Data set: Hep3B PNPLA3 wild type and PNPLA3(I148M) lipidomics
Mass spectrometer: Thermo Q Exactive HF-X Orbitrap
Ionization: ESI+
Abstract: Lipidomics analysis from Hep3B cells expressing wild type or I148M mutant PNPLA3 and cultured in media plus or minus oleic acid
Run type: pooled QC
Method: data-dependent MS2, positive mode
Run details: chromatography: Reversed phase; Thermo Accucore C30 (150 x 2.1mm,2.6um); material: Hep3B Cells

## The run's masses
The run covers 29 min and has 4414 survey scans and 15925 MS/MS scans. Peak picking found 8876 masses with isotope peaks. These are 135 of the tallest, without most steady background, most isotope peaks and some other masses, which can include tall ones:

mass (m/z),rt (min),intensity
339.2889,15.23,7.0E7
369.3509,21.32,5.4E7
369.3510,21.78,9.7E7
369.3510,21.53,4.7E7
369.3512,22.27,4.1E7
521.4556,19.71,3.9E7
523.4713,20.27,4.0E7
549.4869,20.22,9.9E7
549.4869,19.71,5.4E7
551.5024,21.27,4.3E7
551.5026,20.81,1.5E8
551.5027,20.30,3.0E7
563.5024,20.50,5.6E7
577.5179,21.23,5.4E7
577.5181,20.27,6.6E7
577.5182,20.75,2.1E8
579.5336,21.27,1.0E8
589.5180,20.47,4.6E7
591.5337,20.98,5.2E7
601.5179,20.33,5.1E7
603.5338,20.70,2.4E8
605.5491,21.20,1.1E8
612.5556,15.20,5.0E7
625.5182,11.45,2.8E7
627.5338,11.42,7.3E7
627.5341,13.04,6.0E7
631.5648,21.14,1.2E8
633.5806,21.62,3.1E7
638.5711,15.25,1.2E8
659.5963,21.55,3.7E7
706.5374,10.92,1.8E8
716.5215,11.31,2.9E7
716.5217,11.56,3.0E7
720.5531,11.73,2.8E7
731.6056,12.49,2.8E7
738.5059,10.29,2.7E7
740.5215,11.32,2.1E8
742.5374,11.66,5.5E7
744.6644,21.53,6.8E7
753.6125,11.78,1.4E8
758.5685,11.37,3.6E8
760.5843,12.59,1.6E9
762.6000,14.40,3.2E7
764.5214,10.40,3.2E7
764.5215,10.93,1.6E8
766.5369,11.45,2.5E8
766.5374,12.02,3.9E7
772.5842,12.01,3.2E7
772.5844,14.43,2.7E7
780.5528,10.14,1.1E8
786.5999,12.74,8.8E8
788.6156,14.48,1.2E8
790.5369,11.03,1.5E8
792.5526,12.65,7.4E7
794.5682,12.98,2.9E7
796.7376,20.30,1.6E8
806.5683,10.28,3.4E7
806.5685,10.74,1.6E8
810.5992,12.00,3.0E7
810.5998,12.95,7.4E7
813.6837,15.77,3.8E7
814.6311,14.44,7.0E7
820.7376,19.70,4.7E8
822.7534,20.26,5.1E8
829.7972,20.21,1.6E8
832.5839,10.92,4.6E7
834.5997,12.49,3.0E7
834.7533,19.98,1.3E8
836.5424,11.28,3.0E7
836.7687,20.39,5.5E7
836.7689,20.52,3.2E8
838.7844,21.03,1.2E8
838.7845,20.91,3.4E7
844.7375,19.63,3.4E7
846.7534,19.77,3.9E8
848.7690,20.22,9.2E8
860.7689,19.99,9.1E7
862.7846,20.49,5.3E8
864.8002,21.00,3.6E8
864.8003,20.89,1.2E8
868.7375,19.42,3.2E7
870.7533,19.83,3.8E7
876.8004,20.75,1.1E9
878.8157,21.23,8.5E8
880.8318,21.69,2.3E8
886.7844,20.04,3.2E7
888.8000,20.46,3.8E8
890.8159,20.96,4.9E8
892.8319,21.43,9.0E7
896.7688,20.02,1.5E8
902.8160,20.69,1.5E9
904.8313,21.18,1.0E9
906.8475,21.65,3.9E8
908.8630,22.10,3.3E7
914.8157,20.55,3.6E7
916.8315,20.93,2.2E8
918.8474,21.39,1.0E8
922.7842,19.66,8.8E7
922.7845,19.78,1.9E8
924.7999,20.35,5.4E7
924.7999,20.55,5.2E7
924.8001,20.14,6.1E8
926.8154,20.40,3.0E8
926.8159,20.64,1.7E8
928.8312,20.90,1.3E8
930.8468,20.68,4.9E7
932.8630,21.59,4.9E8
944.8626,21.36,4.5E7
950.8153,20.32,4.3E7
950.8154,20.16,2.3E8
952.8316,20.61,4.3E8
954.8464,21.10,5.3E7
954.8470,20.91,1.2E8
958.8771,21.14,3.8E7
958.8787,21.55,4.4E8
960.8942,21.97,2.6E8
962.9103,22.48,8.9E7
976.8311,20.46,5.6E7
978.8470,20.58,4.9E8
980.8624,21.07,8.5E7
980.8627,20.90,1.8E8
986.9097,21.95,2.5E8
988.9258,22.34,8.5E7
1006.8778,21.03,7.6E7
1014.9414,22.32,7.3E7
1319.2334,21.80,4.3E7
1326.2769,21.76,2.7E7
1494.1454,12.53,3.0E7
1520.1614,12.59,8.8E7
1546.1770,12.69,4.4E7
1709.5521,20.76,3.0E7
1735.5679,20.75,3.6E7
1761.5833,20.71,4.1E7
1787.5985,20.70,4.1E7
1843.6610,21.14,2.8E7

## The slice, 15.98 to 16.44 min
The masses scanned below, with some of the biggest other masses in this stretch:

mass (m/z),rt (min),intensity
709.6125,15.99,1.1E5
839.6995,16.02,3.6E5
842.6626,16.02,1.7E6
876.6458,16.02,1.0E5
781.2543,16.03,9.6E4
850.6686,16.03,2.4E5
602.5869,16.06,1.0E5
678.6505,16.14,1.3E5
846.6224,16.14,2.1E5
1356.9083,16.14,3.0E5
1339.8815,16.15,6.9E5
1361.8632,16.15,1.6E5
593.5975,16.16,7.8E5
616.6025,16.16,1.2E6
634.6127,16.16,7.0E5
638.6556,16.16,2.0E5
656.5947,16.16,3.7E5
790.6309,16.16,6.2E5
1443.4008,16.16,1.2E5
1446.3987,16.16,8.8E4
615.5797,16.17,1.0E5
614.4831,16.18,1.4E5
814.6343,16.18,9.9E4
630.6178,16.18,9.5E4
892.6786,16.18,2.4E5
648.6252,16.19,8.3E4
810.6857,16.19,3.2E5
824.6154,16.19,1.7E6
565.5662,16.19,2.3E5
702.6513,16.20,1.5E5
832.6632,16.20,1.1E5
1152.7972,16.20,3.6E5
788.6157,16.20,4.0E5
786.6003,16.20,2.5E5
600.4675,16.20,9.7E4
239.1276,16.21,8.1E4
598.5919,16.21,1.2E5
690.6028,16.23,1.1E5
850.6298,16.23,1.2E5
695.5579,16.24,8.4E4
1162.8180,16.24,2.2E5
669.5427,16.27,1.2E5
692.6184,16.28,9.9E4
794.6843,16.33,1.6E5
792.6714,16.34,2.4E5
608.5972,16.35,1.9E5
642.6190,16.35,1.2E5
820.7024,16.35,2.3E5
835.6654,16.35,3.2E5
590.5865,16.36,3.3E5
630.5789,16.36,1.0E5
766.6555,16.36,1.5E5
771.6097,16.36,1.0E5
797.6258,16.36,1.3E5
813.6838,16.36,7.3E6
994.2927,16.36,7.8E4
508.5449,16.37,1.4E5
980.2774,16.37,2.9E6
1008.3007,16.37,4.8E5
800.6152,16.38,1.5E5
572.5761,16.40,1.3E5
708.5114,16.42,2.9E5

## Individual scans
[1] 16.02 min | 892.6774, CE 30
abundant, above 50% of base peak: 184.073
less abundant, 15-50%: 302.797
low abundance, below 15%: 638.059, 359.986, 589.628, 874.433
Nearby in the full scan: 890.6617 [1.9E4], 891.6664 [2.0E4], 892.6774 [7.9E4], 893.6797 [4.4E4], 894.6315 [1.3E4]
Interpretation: Level 3: PC 44:5 | C52H94NO8P | [M+H]+. Sum composition; the individual chains are not resolved.
Peak formulas, by exact mass:
- 589.628 C41H81O+
- 184.073 C5H15NO4P+

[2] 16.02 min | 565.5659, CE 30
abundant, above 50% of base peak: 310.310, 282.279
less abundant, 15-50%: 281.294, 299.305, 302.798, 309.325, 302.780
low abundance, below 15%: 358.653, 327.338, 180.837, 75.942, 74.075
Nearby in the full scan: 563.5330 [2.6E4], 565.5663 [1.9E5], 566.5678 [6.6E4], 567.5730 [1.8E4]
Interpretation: [M+H]+ of C36H72N2O2; probably N-[2-(hexadecanoylamino)ethyl]octadecanamide, CCCCCCCCCCCCCCCCCC(=O)NCCNC(=O)CCCCCCCCCCCCCCC or a near isomer.

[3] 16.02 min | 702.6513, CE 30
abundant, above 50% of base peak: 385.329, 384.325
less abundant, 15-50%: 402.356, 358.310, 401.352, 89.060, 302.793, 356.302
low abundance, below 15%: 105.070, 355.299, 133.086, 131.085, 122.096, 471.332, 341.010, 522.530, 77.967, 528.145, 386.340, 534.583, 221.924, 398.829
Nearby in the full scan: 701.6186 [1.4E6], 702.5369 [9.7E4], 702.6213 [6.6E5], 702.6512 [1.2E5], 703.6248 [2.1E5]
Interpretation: Unassigned. The spectrum may be mixed.

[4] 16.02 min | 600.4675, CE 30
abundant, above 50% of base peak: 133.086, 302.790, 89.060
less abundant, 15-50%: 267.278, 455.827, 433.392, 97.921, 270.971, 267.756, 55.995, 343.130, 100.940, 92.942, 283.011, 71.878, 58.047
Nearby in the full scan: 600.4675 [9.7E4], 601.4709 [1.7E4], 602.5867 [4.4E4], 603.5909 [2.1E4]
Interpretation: Composition C30H66NO10+; not identified further. Much of the strong signal is not assigned to this ion.

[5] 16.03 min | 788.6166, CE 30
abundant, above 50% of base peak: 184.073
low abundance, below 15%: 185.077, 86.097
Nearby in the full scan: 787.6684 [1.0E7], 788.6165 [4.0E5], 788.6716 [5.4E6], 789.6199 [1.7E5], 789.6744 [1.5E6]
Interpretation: Ion C44H87NO8P+, likely [M+H]+ of C44H86NO8P; structure open. Confidence 0.99.
Peak formulas, by exact mass:
- 184.073 C5H15NO4P+

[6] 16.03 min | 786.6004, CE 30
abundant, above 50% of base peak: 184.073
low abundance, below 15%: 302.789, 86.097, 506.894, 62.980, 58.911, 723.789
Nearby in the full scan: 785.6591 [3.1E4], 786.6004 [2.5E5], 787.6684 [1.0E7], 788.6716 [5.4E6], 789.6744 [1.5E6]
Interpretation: PC 36:2, C44H84NO8P, [M+H]+; phosphatidylcholine by its class-specific fragments. Only the total of carbons and double bonds is known.
Peak formulas, by exact mass:
- 184.073 C5H15NO4P+

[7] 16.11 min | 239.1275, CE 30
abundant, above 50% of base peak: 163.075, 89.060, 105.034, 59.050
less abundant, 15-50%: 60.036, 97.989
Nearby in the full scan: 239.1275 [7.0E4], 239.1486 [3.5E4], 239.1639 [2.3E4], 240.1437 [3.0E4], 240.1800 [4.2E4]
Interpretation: Ion C13H19O4+, likely [M+H]+ of C13H18O4; structure open. Confidence 0.95.
Peak formulas, by exact mass:
- 163.075 C10H11O2+ loss of C3H8O2
- 105.034 C7H5O+
- 89.060 C4H9O2+
- 59.050 C3H7O+
Structure candidates for C13H18O4 [M+H]+, most likely first:
- 0.14 2-[2-(2-methoxyethoxy)ethoxy]-1-phenylethanone, COCCOCCOCC(=O)c1ccccc1
- 0.09 1-(2-hydroxypropoxy)propan-2-yl benzoate, CC(O)COCC(C)OC(=O)c1ccccc1
- 0.77 none of these

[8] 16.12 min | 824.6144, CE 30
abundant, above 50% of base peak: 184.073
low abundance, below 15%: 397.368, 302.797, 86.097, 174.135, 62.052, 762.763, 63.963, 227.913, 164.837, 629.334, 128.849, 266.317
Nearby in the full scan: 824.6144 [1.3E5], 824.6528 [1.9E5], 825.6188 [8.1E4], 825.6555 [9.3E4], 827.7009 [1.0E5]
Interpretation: Best ion formula, uncertain: C47H87NO8P+.
Peak formulas, by exact mass:
- 397.368 C25H49O3+
- 184.073 C5H15NO4P+
- 86.097 C5H12N+

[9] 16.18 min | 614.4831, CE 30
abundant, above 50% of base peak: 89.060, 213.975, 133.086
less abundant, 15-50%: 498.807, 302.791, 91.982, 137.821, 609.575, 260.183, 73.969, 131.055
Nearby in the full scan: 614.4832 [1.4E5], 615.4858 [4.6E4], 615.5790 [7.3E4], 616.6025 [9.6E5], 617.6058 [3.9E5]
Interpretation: Best ion formula, uncertain: C31H68NO10+.

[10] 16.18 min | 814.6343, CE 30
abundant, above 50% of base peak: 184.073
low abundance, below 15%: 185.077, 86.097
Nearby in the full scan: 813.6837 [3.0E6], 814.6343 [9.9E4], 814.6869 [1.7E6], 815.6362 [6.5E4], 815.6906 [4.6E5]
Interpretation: Ion C46H89NO8P+, likely [M+H]+ of C46H88NO8P; structure open. Confidence 1.00.
Peak formulas, by exact mass:
- 184.073 C5H15NO4P+
- 86.097 C5H12N+

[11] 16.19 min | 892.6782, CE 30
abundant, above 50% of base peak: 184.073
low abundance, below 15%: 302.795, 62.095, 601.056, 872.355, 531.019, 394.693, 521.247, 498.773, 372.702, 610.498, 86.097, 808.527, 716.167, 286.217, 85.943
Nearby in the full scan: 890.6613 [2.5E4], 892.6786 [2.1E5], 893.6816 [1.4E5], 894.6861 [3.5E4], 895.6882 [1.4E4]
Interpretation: Lipid: PC 44:5 (C52H94NO8P, [M+H]+).
Peak formulas, by exact mass:
- 184.073 C5H15NO4P+

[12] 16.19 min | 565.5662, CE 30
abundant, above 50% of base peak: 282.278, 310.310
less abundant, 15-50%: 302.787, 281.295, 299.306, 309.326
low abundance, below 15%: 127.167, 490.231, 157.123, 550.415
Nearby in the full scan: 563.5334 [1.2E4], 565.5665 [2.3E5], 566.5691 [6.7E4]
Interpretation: Composition C36H73N2O2+; not identified further. A better scan would help confirm this.

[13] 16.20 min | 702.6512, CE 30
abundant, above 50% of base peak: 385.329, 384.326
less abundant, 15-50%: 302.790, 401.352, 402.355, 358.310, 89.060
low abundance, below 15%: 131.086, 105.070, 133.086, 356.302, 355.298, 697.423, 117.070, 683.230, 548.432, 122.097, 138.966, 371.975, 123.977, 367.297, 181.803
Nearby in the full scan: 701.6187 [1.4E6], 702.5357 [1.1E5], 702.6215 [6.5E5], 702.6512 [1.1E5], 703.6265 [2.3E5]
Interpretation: Unknown. The spectrum may be mixed.

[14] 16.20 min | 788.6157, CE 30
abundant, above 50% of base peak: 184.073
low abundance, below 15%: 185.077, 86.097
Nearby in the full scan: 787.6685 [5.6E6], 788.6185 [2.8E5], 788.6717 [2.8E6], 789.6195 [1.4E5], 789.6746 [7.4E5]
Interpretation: Ion C44H87NO8P+, likely [M+H]+ of C44H86NO8P; structure open. Confidence 0.99.
Peak formulas, by exact mass:
- 184.073 C5H15NO4P+

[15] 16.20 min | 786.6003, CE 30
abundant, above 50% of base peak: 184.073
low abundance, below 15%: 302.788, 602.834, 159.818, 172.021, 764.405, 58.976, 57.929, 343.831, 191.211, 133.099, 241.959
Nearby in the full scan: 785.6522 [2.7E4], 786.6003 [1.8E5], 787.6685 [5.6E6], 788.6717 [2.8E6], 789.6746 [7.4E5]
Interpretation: Lipid: PC 36:2 (C44H84NO8P, [M+H]+). Only the total of carbons and double bonds is known.
Peak formulas, by exact mass:
- 184.073 C5H15NO4P+

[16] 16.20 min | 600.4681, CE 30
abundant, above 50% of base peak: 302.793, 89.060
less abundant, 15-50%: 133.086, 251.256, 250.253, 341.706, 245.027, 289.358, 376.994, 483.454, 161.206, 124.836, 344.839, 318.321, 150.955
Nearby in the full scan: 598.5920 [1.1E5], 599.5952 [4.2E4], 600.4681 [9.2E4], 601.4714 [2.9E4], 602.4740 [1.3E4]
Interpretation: Best ion formula, uncertain: C30H66NO10+. Much of the strong signal is not assigned to this ion.

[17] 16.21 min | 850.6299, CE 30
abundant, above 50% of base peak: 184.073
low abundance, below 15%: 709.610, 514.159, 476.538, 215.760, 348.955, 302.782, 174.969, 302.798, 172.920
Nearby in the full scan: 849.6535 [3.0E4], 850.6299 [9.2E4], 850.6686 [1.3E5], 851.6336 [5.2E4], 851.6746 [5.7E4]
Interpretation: Best ion formula, uncertain: C49H89NO8P+. Confidence 0.75. The spectrum may be mixed.
Peak formulas, by exact mass:
- 184.073 C5H15NO4P+

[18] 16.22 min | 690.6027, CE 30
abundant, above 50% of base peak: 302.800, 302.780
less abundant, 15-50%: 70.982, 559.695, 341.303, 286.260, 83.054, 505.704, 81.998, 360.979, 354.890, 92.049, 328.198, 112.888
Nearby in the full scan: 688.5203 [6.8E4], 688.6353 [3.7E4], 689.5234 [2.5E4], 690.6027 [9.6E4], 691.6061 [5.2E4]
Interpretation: Reads as inorganic or metal-containing ion. Confidence 0.65.

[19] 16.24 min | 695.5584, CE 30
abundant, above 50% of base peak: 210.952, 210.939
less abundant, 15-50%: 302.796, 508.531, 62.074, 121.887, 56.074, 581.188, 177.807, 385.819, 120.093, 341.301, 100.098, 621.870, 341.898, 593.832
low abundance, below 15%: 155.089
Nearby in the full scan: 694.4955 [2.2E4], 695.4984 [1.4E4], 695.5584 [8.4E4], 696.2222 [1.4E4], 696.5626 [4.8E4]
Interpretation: Reads as inorganic or metal-containing ion. Confidence 0.65.

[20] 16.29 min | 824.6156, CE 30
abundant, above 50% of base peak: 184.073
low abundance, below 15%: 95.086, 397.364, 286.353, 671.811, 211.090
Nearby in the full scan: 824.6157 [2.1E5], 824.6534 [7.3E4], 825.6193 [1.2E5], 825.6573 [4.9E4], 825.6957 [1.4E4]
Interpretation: Composition C47H87NO8P+; not identified further. A better scan would help confirm this. Confidence 0.98.
Peak formulas, by exact mass:
- 184.073 C5H15NO4P+
- 95.086 C7H11+

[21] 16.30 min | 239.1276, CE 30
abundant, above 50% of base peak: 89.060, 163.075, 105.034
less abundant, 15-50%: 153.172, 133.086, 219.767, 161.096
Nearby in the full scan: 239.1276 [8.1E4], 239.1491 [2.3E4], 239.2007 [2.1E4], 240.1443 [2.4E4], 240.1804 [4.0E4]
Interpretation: Ion C13H19O4+, likely [M+H]+ of C13H18O4; structure open. A better scan would help confirm this. Confidence 0.92.
Peak formulas, by exact mass:
- 163.075 C10H11O2+ loss of C3H8O2
- 161.096 C11H13O+ loss of C2H6O3
- 133.086 C6H13O3+
- 105.034 C7H5O+
- 89.060 C4H9O2+
Structure candidates for C13H18O4 [M+H]+, most likely first:
- 0.12 2-[2-(2-methoxyethoxy)ethoxy]-1-phenylethanone, COCCOCCOCC(=O)c1ccccc1
- 0.08 1-(2-hydroxypropoxy)propan-2-yl benzoate, CC(O)COCC(C)OC(=O)c1ccccc1
- 0.80 none of these

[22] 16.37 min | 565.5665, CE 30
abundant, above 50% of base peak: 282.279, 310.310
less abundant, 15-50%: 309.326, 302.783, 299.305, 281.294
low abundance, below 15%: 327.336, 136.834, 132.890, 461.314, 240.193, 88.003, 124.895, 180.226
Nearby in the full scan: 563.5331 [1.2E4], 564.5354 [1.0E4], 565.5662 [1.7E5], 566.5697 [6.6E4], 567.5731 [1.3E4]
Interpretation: [M+H]+ of C36H72N2O2; a weak lead is N-[2-(hexadecanoylamino)ethyl]octadecanamide, CCCCCCCCCCCCCCCCCC(=O)NCCNC(=O)CCCCCCCCCCCCCCC or something close to it.

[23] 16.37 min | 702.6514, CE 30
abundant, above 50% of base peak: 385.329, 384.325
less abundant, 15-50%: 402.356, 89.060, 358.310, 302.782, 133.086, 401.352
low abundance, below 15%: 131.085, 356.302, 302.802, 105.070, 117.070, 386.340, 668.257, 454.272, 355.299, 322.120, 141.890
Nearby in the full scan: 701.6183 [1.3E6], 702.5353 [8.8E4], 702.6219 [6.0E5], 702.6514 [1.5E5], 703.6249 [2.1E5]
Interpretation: Unassigned. The spectrum may be mixed.

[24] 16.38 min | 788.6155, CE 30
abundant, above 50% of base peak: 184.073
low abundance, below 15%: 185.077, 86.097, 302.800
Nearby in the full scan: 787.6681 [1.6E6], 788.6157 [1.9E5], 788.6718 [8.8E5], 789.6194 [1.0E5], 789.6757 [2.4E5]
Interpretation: Ion C44H87NO8P+, likely [M+H]+ of C44H86NO8P; structure open. Confidence 0.99. Class: Glycerophospholipids.
Peak formulas, by exact mass:
- 184.073 C5H15NO4P+

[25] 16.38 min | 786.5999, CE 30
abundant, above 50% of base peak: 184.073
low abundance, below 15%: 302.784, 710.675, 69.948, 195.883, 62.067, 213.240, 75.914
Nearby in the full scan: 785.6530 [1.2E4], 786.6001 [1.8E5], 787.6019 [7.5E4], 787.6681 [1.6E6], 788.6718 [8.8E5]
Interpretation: Level 3: PC 36:2 | C44H84NO8P | [M+H]+. Sum composition; the individual chains are not resolved.
Peak formulas, by exact mass:
- 184.073 C5H15NO4P+

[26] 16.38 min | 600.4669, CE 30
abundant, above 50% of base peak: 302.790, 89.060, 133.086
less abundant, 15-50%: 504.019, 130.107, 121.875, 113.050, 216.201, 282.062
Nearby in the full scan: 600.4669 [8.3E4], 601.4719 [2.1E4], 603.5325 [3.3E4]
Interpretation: Composition C30H66NO10+; not identified further. Much of the strong signal is not assigned to this ion.

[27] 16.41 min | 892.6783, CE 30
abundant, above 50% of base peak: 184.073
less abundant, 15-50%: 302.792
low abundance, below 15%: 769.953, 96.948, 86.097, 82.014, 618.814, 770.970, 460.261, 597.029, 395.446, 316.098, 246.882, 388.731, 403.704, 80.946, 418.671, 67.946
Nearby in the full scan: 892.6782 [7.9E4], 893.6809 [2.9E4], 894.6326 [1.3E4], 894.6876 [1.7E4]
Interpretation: Level 3: PC 44:5 | C52H94NO8P | [M+H]+.
Peak formulas, by exact mass:
- 184.073 C5H15NO4P+
- 86.097 C5H12N+

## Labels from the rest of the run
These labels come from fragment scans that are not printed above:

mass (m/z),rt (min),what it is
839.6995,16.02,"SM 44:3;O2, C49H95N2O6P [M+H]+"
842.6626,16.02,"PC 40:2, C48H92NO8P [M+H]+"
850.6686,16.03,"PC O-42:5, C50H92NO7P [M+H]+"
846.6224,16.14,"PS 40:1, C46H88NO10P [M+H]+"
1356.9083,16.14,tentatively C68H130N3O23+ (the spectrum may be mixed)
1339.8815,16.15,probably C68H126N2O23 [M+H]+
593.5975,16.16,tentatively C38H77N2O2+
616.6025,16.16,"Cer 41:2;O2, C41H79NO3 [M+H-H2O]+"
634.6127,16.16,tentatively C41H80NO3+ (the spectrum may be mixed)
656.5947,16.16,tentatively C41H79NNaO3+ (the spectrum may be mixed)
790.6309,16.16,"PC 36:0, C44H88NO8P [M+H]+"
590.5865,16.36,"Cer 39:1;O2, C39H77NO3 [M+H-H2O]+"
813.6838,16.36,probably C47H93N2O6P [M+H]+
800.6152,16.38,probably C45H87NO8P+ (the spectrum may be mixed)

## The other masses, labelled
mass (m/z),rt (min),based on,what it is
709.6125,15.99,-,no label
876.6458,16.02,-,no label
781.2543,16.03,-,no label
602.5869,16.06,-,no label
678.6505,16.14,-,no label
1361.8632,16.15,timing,probably [M+Na]+ of the molecule that gives 1339.8815 (C68H126N2O23)
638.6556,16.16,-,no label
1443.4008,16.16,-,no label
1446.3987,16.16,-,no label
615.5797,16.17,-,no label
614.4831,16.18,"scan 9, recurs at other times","tentatively C31H68NO10+ (perhaps background, or a peak's tail)"
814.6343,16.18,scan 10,probably C46H88NO8P [M+H]+
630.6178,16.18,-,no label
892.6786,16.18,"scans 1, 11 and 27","PC 44:5, C52H94NO8P [M+H]+"
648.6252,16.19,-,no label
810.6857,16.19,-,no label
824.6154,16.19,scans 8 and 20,tentatively C47H87NO8P+
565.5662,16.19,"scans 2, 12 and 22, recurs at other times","likely N-[2-(hexadecanoylamino)ethyl]octadecanamide or an isomer, C36H72N2O2 [M+H]+, usually a lab contaminant (perhaps background, or a peak's tail)"
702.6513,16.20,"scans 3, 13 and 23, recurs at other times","no label (perhaps background, or a peak's tail)"
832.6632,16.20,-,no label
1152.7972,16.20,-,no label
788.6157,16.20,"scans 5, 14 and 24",probably C44H86NO8P [M+H]+
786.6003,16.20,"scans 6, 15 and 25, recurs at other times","PC 36:2, C44H84NO8P [M+H]+ (perhaps background, or a peak's tail)"
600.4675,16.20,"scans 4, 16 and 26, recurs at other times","probably C30H66NO10+ (the spectrum may be mixed) (perhaps background, or a peak's tail)"
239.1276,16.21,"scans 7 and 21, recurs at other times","probably C13H18O4 [M+H]+ (perhaps background, or a peak's tail)"
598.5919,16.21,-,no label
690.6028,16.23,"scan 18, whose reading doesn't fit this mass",no label
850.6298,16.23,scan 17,tentatively C49H89NO8P+ (the spectrum may be mixed)
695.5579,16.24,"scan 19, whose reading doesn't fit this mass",no label
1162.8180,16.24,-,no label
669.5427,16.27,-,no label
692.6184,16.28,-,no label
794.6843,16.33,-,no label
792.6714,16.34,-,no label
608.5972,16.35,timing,probably [M+H]+ of the molecule that gives 590.5865 (Cer 39:1;O2)
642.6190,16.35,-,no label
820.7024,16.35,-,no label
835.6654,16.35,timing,probably [M+Na]+ of the molecule that gives 813.6838 (C47H93N2O6P)
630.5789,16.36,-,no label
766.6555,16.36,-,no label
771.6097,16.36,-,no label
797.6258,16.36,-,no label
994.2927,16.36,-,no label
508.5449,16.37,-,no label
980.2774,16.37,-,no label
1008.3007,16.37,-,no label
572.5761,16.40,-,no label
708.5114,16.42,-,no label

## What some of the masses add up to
- At 16.15 min, 2 masses probably come from one molecule, C68H126N2O23: 1339.8815 [M+H]+ and 1361.8632 [M+Na]+.
- At 16.36 min, 2 masses probably come from one molecule, Cer 39:1;O2 (C39H77NO3): 590.5865 [M+H-H2O]+ and 608.5972 [M+H]+.
- At 16.36 min, 2 masses probably come from one molecule, C47H93N2O6P: 813.6838 [M+H]+ and 835.6654 [M+Na]+.